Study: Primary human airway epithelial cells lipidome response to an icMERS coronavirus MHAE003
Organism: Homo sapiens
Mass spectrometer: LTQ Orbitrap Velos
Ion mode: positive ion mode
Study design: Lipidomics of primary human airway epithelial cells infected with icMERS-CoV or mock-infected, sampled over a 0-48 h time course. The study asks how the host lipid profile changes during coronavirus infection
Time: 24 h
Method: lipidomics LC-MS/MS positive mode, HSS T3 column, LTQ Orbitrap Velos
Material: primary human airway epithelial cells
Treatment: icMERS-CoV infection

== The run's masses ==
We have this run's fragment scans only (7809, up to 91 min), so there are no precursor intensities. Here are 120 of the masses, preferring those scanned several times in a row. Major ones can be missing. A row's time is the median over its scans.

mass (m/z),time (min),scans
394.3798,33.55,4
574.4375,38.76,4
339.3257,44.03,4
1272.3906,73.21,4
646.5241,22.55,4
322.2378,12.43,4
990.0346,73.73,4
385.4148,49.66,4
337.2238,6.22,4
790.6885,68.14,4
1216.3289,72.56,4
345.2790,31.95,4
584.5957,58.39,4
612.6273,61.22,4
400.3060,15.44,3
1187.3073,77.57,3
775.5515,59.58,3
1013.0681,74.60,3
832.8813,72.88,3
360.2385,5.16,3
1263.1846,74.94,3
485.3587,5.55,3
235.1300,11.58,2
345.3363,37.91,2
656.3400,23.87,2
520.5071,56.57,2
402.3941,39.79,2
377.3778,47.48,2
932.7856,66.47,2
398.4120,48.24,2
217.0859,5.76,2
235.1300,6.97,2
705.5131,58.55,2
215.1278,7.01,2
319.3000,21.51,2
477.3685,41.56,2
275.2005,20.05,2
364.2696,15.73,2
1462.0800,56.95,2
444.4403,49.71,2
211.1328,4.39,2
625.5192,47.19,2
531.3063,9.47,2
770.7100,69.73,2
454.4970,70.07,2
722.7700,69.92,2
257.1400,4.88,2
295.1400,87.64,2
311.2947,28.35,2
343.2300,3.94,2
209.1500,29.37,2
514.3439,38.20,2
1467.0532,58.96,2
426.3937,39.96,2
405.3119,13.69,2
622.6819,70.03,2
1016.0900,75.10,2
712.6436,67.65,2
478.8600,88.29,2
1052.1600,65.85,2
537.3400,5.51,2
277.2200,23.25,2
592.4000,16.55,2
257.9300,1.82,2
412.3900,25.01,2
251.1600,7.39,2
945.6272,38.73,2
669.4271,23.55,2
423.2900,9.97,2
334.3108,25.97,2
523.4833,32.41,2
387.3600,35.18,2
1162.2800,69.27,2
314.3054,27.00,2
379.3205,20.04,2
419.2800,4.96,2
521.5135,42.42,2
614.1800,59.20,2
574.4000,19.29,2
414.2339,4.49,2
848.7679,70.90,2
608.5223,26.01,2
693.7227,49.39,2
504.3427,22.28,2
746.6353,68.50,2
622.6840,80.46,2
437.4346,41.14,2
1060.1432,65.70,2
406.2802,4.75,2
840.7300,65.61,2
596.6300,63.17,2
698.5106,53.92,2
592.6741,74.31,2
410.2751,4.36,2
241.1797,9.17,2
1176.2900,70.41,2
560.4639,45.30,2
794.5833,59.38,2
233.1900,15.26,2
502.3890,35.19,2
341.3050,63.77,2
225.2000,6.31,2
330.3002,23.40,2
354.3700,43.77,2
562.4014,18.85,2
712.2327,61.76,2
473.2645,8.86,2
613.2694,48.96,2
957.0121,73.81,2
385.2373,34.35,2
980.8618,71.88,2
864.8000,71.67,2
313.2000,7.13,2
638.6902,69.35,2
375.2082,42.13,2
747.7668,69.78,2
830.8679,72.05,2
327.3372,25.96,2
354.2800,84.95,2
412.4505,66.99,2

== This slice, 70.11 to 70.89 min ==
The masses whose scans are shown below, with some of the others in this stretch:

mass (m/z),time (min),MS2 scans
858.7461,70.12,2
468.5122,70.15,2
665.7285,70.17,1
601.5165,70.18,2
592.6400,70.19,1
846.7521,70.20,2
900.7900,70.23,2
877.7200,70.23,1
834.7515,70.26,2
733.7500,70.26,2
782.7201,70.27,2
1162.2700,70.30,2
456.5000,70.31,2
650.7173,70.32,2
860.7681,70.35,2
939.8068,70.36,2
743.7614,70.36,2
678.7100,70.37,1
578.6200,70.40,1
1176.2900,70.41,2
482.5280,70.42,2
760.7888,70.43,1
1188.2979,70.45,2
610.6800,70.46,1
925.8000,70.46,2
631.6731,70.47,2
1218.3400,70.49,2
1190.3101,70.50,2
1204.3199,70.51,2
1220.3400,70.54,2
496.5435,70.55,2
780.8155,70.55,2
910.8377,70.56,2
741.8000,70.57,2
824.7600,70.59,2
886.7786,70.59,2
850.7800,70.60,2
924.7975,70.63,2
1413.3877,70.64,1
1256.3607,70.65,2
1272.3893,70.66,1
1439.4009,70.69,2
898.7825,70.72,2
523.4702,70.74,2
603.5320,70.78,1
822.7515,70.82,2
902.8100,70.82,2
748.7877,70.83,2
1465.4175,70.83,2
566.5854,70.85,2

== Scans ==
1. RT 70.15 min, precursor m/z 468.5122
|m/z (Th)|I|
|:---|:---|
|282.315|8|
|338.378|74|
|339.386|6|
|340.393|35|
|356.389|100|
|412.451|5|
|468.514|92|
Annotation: C31H66NO+; most likely C31H66NO as [M]+. No structure assigned. Confidence 0.85.
Fragment ions:
- 282.315: C19H40N+ (loss of C12H26O)
- 338.378: C23H48N+ (loss of C8H18O)
- 340.393: C23H50N+ (loss of C8H16O)
- 356.389: C23H50NO+ (loss of C8H16)
- 412.451: C27H58NO+ (loss of C4H8)
- 468.514: C31H66NO+ (precursor)

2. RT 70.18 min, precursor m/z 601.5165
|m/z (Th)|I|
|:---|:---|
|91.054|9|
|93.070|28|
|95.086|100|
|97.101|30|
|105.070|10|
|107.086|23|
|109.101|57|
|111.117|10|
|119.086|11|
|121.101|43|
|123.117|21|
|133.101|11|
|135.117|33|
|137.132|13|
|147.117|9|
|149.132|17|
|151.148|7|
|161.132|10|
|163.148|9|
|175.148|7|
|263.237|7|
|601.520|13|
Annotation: C39H69O4+; most likely C39H70O5 as [M+H-H2O]+. No structure assigned. Confidence 0.84.
Fragment ions:
- 91.054: C7H7+
- 93.070: C7H9+
- 95.086: C7H11+
- 97.101: C7H13+
- 105.070: C8H9+
- 107.086: C8H11+
- 109.101: C8H13+
- 111.117: C8H15+
- 119.086: C9H11+
- 121.101: C9H13+
- 123.117: C9H15+
- 133.101: C10H13+
- 135.117: C10H15+
- 137.132: C10H17+
- 147.117: C11H15+
- 149.132: C11H17+
- 151.148: C11H19+
- 161.132: C12H17+
- 163.148: C12H19+
- 175.148: C13H19+
- 263.237: C18H31O+
- 601.520: C39H69O4+ (precursor)

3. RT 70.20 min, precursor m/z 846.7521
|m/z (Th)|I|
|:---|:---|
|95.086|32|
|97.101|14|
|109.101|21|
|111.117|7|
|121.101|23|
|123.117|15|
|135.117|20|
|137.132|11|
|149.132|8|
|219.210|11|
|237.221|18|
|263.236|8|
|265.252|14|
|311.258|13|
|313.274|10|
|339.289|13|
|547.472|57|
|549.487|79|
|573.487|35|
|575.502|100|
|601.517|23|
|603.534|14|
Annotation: Level 3: TG 50:3 | C53H96O6 | [M+NH4]+. Sum composition; the individual chains are not resolved.
Fragment ions:
- 95.086: C7H11+
- 97.101: C7H13+
- 109.101: C8H13+
- 111.117: C8H15+
- 121.101: C9H13+
- 123.117: C9H15+
- 135.117: C10H15+
- 137.132: C10H17+
- 149.132: C11H17+
- 219.210: C16H27+
- 237.221: C16H29O+
- 263.236: C18H31O+
- 265.252: C18H33O+
- 311.258: C19H35O3+
- 313.274: C19H37O3+
- 339.289: C21H39O3+
- 547.472: C35H63O4+
- 549.487: C35H65O4+
- 573.487: C37H65O4+
- 575.502: C37H67O4+
- 601.517: C39H69O4+
- 603.534: C39H71O4+

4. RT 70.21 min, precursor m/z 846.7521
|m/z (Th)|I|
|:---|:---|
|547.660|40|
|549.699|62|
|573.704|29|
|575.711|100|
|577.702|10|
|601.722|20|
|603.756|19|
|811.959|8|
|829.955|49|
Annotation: Ion formula C53H100NO6+; adduct and structure open. A better scan would help confirm this.

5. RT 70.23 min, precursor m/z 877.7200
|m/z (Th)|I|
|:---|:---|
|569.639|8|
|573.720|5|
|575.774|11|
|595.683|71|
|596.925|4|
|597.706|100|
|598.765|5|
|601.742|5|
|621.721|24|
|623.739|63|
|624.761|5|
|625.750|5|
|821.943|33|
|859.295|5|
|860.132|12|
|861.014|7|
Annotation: Best ion formula, uncertain: C55H98NaO6+. A better scan would help confirm this.

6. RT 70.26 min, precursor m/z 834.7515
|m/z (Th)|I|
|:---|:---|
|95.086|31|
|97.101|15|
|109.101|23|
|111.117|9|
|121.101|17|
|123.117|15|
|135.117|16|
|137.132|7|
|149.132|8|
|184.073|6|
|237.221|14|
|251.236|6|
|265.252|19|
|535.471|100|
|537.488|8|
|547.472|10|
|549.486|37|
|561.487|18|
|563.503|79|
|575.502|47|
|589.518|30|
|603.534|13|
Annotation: Lipid: TG 49:2 (C52H96O6, [M+NH4]+).
Fragment ions:
- 95.086: C7H11+
- 97.101: C7H13+
- 109.101: C8H13+
- 111.117: C8H15+
- 121.101: C9H13+
- 123.117: C9H15+
- 135.117: C10H15+
- 137.132: C10H17+
- 149.132: C11H17+
- 237.221: C16H29O+
- 251.236: C17H31O+
- 265.252: C18H33O+
- 535.471: C34H63O4+
- 537.488: C34H65O4+
- 547.472: C35H63O4+
- 549.486: C35H65O4+
- 561.487: C36H65O4+
- 563.503: C36H67O4+
- 575.502: C37H67O4+
- 589.518: C38H69O4+
- 603.534: C39H71O4+

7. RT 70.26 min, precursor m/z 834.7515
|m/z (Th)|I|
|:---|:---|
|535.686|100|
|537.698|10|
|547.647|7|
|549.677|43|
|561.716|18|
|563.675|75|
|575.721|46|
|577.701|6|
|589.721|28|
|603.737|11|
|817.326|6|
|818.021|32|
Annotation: Ion formula C52H100NO6+; adduct and structure open. A better scan would help confirm this.

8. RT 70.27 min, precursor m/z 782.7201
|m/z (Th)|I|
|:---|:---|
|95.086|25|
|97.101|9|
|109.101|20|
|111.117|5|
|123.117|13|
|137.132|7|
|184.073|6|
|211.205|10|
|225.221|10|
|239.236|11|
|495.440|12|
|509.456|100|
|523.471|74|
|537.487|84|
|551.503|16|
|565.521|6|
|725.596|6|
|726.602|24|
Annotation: Level 3: TG 45:0 | C48H92O6 | [M+NH4]+. Sum composition; the individual chains are not resolved.
Fragment ions:
- 95.086: C7H11+
- 97.101: C7H13+
- 109.101: C8H13+
- 111.117: C8H15+
- 123.117: C9H15+
- 137.132: C10H17+
- 211.205: C14H27O+
- 225.221: C15H29O+
- 239.236: C16H31O+
- 495.440: C31H59O4+
- 509.456: C32H61O4+
- 523.471: C33H63O4+
- 537.487: C34H65O4+
- 551.503: C35H67O4+
- 565.521: C36H69O4+

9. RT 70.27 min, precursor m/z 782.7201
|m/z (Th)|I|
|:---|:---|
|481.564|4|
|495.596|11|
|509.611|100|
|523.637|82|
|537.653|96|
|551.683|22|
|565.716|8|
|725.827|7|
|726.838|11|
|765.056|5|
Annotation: Ion formula C48H96NO6+; adduct and structure open. A better scan would help confirm this.

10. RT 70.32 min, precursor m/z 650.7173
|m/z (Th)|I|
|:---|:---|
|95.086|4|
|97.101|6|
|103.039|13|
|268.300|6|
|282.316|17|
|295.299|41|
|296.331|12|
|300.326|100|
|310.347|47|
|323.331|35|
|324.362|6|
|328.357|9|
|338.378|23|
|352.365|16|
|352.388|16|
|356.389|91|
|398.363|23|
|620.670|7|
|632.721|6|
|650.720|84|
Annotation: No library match. Ranked ion formulas (unconfirmed): C44H92NO+, score 0.21. By mass alone: 103.039 C4H7O3+, 97.101 C7H13+.

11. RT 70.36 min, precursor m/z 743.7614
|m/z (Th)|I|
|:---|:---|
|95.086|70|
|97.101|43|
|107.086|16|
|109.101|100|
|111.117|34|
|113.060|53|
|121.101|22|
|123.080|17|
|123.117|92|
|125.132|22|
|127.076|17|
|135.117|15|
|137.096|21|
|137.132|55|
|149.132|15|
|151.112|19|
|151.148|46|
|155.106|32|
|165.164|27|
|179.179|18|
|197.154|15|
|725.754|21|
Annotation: Level 4: C51H98O2 | [M+H]+.
Fragment ions:
- 95.086: C7H11+
- 97.101: C7H13+
- 107.086: C8H11+
- 109.101: C8H13+
- 111.117: C8H15+
- 113.060: C6H9O2+
- 121.101: C9H13+
- 123.080: C8H11O+
- 123.117: C9H15+
- 125.132: C9H17+
- 127.076: C7H11O2+
- 135.117: C10H15+
- 137.096: C9H13O+
- 137.132: C10H17+
- 149.132: C11H17+
- 151.112: C10H15O+
- 151.148: C11H19+
- 155.106: C9H15O2+
- 165.164: C12H21+
- 179.179: C13H23+
- 197.154: C12H21O2+
- 725.754: C51H97O+ (loss of H2O)

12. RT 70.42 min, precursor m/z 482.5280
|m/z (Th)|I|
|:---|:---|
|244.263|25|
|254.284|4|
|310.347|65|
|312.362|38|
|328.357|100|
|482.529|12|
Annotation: Ion formula C32H68NO+; adduct and structure open. Confidence 0.98.
Fragment ions:
- 244.263: C15H34NO+
- 254.284: C17H36N+
- 310.347: C21H44N+ (loss of C11H24O)
- 312.362: C21H46N+ (loss of C11H22O)
- 328.357: C21H46NO+ (loss of C11H22)
- 482.529: C32H68NO+ (precursor)

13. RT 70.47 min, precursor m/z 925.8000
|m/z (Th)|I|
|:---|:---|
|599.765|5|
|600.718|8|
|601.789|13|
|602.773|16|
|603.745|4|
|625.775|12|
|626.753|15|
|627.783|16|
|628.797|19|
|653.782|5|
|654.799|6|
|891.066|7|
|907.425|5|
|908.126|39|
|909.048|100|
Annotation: Best ion formula, uncertain: C59H106NO6+. What was isolated is the M+1 isotope of that ion.

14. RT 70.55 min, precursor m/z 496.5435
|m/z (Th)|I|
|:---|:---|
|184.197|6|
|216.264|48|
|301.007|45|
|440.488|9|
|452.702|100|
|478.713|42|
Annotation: Ion formula C33H70NO+; adduct and structure open. A better scan would help confirm this.

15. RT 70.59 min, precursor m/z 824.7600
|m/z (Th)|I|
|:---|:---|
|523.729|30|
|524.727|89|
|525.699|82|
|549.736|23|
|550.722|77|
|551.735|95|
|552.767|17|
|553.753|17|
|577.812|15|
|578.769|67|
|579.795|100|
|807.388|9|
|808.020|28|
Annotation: Best ion formula, uncertain: C51H100NO6+. What was isolated is the M+2 isotope of that ion.

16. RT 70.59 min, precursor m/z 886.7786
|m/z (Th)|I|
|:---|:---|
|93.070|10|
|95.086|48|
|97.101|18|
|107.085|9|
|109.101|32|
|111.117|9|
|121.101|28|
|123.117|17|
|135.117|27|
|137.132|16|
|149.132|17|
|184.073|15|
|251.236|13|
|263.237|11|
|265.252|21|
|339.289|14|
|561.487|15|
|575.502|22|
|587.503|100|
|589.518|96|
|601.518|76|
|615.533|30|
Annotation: C56H104NO6+; most likely C56H100O6 as [M+NH4]+. No structure assigned. A better scan would help confirm this. Confidence 0.78.
Fragment ions:
- 93.070: C7H9+
- 95.086: C7H11+
- 97.101: C7H13+
- 107.085: C8H11+
- 109.101: C8H13+
- 111.117: C8H15+
- 121.101: C9H13+
- 123.117: C9H15+
- 135.117: C10H15+
- 137.132: C10H17+
- 149.132: C11H17+
- 251.236: C17H31O+
- 263.237: C18H31O+
- 265.252: C18H33O+
- 339.289: C21H39O3+
- 561.487: C36H65O4+
- 575.502: C37H67O4+
- 587.503: C38H67O4+
- 589.518: C38H69O4+
- 601.518: C39H69O4+
- 615.533: C40H71O4+

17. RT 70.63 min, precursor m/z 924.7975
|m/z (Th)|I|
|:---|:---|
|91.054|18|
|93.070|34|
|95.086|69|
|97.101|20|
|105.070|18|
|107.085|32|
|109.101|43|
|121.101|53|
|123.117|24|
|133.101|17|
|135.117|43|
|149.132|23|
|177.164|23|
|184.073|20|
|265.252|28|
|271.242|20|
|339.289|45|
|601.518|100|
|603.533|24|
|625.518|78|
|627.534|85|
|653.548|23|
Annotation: Lipid: TG 56:6 (C59H102O6, [M+NH4]+). Sum composition; the individual chains are not resolved.
Fragment ions:
- 91.054: C7H7+
- 93.070: C7H9+
- 95.086: C7H11+
- 97.101: C7H13+
- 105.070: C8H9+
- 107.085: C8H11+
- 109.101: C8H13+
- 121.101: C9H13+
- 123.117: C9H15+
- 133.101: C10H13+
- 135.117: C10H15+
- 149.132: C11H17+
- 177.164: C13H21+
- 265.252: C18H33O+
- 271.242: C20H31+
- 339.289: C21H39O3+
- 601.518: C39H69O4+
- 603.533: C39H71O4+
- 625.518: C41H69O4+
- 627.534: C41H71O4+
- 653.548: C43H73O4+

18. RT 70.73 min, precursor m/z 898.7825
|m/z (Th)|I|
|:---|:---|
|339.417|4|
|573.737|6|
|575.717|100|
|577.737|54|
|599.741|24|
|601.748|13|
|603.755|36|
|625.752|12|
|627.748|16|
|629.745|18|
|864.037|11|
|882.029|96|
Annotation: Best ion formula, uncertain: C57H104NO6+. A better scan would help confirm this.

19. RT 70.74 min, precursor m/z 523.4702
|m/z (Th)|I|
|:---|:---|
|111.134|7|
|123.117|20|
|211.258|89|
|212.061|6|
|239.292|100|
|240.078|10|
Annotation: Ion formula C33H63O4+; adduct and structure open. A better scan would help confirm this.

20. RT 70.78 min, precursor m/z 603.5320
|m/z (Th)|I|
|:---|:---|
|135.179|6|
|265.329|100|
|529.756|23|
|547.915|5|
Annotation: Best ion formula, uncertain: C39H71O4+. A better scan would help confirm this.

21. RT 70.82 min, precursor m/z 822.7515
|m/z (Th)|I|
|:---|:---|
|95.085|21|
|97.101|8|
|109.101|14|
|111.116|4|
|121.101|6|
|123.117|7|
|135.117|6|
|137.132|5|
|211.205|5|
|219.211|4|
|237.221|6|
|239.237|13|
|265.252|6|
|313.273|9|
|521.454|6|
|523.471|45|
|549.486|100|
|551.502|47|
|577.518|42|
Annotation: Lipid: TG 48:1 (C51H96O6, [M+NH4]+). Only the total of carbons and double bonds is known.
Fragment ions:
- 95.085: C7H11+
- 97.101: C7H13+
- 109.101: C8H13+
- 111.116: C8H15+
- 121.101: C9H13+
- 123.117: C9H15+
- 135.117: C10H15+
- 137.132: C10H17+
- 211.205: C14H27O+
- 219.211: C16H27+
- 237.221: C16H29O+
- 239.237: C16H31O+
- 265.252: C18H33O+
- 313.273: C19H37O3+
- 521.454: C33H61O4+
- 523.471: C33H63O4+
- 549.486: C35H65O4+
- 551.502: C35H67O4+
- 577.518: C37H69O4+

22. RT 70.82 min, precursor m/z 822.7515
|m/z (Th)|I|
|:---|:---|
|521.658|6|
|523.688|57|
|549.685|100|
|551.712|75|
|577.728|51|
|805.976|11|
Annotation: Best ion formula, uncertain: C51H100NO6+.

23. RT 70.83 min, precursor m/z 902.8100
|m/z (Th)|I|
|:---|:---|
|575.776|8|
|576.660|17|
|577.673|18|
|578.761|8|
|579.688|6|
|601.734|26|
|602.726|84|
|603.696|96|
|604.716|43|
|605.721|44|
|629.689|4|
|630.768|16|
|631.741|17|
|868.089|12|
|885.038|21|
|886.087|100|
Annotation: Ion formula C57H108NO6+; adduct and structure open. A better scan would help confirm this.

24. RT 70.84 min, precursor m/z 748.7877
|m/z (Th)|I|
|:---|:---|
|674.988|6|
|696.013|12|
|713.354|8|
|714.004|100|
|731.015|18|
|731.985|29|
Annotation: Best ion formula, uncertain: C50H102NO2+. A better scan would help confirm this. Some main peaks are unassigned, so the spectrum may be mixed.

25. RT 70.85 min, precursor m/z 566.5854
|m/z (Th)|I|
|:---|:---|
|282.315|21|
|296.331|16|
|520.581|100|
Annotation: C37H76NO2+; most likely C37H75NO2 as [M+H]+. No structure assigned. Confidence 0.96. Class: Carboxylic acids and derivatives.
Fragment ions:
- 282.315: C19H40N+
- 296.331: C20H42N+
- 520.581: C36H74N+ (loss of CH2O2)
Chance of each structure for C37H75NO2 [M+H]+:
- 0.09 CCCCCCCCCCCCCCCCCCNC(CCCCCCCCCCCCCCCCC)C(=O)O (in silico)
- 0.06 CCCCCCCCCCCCCCCCCCC(NCCCCCCCCCCCCCCCCC)C(=O)O (in silico)
- 0.03 CCCCCCCCCCCCCCCCCCCC(NCCCCCCCCCCCCCCCC)C(=O)O (in silico)
- 0.82 not listed

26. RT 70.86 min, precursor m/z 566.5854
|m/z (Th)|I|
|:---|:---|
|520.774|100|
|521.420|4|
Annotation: Best ion formula, uncertain: C37H76NO2+. Some main peaks are unassigned, so the spectrum may be mixed.

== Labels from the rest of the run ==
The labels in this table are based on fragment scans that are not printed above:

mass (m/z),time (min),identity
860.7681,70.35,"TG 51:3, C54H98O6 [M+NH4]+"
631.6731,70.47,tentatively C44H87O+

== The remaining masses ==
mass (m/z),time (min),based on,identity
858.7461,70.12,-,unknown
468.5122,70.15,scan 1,probably C31H66NO [M]+
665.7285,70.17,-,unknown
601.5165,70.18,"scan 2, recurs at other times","probably C39H70O5 [M+H-H2O]+ (perhaps background, or a peak's tail)"
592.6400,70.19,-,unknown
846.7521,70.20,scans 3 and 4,"TG 50:3, C53H96O6 [M+NH4]+"
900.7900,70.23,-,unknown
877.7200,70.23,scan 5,tentatively C55H98NaO6+
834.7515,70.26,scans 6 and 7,"TG 49:2, C52H96O6 [M+NH4]+"
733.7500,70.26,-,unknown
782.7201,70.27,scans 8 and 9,"TG 45:0, C48H92O6 [M+NH4]+"
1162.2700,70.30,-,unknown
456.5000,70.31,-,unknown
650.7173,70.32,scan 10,unknown
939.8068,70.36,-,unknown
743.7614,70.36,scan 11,probably C51H98O2 [M+H]+
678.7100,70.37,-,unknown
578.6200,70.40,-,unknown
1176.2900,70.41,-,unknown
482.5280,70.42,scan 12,C32H68NO+
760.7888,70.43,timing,probably [M+NH4]+ of the molecule that gives 743.7614 (C51H98O2)
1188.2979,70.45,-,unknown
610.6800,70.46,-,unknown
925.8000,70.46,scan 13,perhaps an isotope peak of C59H106NO6+
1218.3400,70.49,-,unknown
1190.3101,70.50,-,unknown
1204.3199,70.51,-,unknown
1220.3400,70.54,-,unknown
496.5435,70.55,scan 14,probably C33H70NO+
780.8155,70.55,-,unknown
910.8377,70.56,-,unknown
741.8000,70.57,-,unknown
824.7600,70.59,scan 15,perhaps an isotope peak of C51H100NO6+
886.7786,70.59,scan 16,probably C56H100O6 [M+NH4]+
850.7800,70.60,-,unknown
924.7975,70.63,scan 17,"TG 56:6, C59H102O6 [M+NH4]+"
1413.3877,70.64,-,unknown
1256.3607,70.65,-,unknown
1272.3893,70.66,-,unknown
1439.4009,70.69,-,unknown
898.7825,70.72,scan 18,tentatively C57H104NO6+
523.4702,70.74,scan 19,probably C33H63O4+
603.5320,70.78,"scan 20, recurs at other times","tentatively C39H71O4+ (perhaps background, or a peak's tail)"
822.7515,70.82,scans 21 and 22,"TG 48:1, C51H96O6 [M+NH4]+"
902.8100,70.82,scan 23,probably C57H108NO6+
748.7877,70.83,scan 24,tentatively C50H102NO2+ (the spectrum may be mixed)
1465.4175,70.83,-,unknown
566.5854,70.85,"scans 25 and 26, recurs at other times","probably C37H75NO2 [M+H]+ (perhaps background, or a peak's tail)"

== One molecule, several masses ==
- At 70.36 min, 2 masses probably come from one molecule, C51H98O2: 743.7614 [M+H]+ and 760.7888 [M+NH4]+.